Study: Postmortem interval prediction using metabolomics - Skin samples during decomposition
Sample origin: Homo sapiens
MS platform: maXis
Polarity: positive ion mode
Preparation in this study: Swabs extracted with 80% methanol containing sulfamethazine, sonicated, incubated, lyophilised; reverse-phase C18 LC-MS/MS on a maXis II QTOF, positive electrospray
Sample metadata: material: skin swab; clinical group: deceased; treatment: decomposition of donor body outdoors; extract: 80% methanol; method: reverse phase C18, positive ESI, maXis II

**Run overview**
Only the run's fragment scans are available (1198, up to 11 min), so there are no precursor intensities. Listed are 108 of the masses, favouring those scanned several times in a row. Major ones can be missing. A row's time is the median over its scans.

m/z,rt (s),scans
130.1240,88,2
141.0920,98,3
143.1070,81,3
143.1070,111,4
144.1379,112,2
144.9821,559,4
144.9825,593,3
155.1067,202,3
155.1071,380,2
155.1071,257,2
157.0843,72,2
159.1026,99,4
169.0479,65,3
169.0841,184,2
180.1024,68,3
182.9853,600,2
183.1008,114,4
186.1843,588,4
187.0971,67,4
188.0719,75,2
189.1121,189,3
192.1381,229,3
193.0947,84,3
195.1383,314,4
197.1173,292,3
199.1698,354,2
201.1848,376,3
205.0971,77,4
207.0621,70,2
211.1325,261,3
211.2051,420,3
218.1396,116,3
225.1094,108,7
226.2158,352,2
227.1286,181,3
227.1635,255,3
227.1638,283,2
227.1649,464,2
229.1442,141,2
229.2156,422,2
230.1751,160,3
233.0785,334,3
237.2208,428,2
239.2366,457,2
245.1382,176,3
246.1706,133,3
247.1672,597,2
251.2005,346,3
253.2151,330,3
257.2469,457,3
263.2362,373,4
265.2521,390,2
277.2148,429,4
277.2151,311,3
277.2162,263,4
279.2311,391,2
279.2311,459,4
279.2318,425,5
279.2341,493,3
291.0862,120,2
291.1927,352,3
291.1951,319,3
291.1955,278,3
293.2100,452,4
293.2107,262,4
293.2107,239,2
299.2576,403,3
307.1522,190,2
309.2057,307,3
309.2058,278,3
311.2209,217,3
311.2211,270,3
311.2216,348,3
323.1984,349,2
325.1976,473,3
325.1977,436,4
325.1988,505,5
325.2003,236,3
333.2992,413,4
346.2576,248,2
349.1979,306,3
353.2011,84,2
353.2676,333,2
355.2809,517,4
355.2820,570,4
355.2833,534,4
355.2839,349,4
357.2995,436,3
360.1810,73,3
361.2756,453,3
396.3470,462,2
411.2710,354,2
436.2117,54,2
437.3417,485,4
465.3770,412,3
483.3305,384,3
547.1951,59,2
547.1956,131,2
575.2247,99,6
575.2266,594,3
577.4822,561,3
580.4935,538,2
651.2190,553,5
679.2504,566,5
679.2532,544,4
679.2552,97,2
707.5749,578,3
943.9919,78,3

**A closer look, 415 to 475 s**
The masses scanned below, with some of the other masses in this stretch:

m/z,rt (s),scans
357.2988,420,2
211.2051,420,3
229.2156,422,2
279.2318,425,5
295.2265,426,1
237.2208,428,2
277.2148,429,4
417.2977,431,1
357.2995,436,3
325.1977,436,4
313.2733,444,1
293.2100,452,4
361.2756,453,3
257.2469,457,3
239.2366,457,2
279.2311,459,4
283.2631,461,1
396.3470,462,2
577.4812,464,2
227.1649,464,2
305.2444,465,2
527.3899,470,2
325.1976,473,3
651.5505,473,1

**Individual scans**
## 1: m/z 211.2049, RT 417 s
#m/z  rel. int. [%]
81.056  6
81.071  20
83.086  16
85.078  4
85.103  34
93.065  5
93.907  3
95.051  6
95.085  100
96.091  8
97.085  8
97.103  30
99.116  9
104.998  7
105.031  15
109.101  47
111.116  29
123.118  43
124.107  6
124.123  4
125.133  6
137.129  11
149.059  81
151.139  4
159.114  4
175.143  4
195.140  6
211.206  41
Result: The ion is C14H27O+.
Peaks: 81.071 = C6H9+; 83.086 = C6H11+; 85.103 = C6H13+; 95.085 = C7H11+; 97.103 = C7H13+; 99.116 = C7H15+; 109.101 = C8H13+; 111.116 = C8H15+; 123.118 = C9H15+ (C5H12O lost); 125.133 = C9H17+ (C5H10O lost); 211.206 = precursor

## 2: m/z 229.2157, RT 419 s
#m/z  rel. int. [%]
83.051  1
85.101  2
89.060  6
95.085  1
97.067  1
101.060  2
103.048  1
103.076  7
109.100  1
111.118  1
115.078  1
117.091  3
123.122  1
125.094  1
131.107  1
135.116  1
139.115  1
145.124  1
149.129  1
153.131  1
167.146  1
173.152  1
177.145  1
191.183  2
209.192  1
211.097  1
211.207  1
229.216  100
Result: Likely the lipid FA 14:0 (C14H28O2, [M+H]+).
Peaks: 85.101 = C6H13+; 95.085 = C7H11+; 101.060 = C5H9O2+; 103.076 = C5H11O2+; 109.100 = C8H13+; 111.118 = C8H15+; 117.091 = C6H13O2+; 125.094 = C8H13O+; 131.107 = C7H15O2+ (C7H14 lost); 145.124 = C8H17O2+ (C6H12 lost); 173.152 = C10H21O2+ (C4H8 lost); 211.207 = C14H27O+ (H2O lost); 229.216 = precursor

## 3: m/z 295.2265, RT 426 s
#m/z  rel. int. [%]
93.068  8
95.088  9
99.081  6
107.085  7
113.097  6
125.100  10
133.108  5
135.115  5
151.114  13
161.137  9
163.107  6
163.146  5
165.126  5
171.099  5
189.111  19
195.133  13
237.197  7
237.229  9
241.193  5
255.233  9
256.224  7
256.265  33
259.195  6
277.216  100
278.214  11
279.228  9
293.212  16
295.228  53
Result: The ion is C18H31O3+. Likely class: Fatty Acyls.
Peaks: 99.081 = C6H11O+; 107.085 = C8H11+; 113.097 = C7H13O+; 151.114 = C10H15O+; 163.146 = C12H19+; 165.126 = C11H17O+; 241.193 = C18H25+ (3 H2O lost); 277.216 = C18H29O2+ (H2O lost); 295.228 = precursor

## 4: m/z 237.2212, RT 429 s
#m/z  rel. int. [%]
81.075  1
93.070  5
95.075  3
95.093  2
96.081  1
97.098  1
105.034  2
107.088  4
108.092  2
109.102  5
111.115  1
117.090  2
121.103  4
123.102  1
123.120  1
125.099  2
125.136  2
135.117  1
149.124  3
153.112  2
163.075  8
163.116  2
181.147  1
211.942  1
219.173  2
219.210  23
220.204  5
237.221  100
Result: The ion is C16H29O+.
Peaks: 93.070 = C7H9+; 109.102 = C8H13+; 111.115 = C8H15+; 121.103 = C9H13+; 135.117 = C10H15+; 219.210 = C16H27+ (H2O lost); 237.221 = precursor

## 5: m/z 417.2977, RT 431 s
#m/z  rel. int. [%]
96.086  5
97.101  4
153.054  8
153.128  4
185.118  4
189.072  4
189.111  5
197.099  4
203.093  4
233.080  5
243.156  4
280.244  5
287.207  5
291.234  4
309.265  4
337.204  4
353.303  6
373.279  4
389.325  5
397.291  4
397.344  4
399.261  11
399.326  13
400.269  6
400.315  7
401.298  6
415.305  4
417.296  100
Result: Neutral losses: NH3 to 400.269, HF to 397.291. Fragments with one fitting formula: 97.101 C7H13+.

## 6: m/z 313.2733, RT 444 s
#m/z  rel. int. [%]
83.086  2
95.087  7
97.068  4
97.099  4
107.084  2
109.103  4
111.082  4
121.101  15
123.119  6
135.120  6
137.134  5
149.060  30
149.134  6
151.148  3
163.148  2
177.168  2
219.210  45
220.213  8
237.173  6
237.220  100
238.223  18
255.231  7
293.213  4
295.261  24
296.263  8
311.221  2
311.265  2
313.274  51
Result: The ion is C19H37O3+.
Peaks: 95.087 = C7H11+; 109.103 = C8H13+; 121.101 = C9H13+; 123.119 = C9H15+; 137.134 = C10H17+; 149.134 = C11H17+; 219.210 = C16H27+; 237.220 = C16H29O+ (C3H8O2 lost); 255.231 = C16H31O2+ (C3H6O lost); 295.261 = C19H35O2+ (H2O lost); 313.274 = precursor

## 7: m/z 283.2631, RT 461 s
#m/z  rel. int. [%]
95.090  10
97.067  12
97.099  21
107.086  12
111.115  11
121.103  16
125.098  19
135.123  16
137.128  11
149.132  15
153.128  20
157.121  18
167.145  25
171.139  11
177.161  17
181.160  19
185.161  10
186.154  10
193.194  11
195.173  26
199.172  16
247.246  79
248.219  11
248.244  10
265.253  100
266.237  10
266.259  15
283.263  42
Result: The ion is C18H35O2+.
Peaks: 107.086 = C8H11+; 111.115 = C8H15+; 149.132 = C11H17+; 153.128 = C10H17O+; 157.121 = C9H17O2+; 167.145 = C11H19O+; 171.139 = C10H19O2+; 181.160 = C12H21O+; 193.194 = C14H25+ (C4H10O2 lost); 195.173 = C13H23O+ (C5H12O lost); 265.253 = C18H33O+ (H2O lost); 283.263 = precursor

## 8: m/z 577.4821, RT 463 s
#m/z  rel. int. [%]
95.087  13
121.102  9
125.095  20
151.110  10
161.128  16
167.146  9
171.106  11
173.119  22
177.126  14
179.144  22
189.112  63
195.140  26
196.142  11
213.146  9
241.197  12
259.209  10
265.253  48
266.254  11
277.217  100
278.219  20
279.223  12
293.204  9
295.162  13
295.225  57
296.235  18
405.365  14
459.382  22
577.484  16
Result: The ion is C36H65O5+.
Peaks: 95.087 = C7H11+; 121.102 = C9H13+; 125.095 = C8H13O+; 173.119 = C9H17O3+; 177.126 = C12H17O+; 179.144 = C12H19O+; 189.112 = C9H17O4+; 195.140 = C12H19O2+; 213.146 = C12H21O3+; 241.197 = C18H25+; 265.253 = C18H33O+; 277.217 = C18H29O2+; 295.225 = C18H31O3+; 459.382 = C30H51O3+; 577.484 = precursor

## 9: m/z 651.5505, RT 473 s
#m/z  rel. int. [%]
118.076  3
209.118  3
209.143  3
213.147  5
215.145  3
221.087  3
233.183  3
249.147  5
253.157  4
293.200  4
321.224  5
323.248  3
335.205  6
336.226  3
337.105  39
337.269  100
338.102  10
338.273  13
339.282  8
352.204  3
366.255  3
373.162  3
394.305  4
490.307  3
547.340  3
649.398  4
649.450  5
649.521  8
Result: C38H76NaO6+; most likely C19H38O3 as [2M+Na]+. No structure assigned. Likely class: Fatty Acyls. This ion alone may not settle the call.
Peaks: 337.269 = C19H38NaO3+

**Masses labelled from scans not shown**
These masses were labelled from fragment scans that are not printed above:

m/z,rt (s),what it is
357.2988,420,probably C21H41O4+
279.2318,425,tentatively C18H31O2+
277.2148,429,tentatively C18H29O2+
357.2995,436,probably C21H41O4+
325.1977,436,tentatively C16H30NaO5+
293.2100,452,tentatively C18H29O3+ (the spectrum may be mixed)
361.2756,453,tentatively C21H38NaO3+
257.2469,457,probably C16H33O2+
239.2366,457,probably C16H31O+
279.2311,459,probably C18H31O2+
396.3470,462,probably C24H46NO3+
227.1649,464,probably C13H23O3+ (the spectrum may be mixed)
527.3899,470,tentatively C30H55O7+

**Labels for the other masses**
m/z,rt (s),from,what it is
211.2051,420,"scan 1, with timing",probably [M+H-H2O]+ of the molecule that gives 229.2156 (likely FA 14:0)
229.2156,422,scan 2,"likely FA 14:0, C14H28O2 [M+H]+"
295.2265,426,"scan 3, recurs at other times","C18H31O3+ (perhaps background, or a peak's tail)"
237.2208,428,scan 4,C16H29O+
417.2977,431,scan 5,unknown
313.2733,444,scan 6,C19H37O3+
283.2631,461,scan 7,C18H35O2+
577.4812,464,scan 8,C36H65O5+
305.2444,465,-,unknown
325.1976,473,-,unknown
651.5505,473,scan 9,probably C19H38O3 [2M+Na]+

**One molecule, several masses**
- At 422 s, 2 masses probably come from one molecule, likely FA 14:0 (C14H28O2): 229.2156 [M+H]+ and 211.2051 [M+H-H2O]+.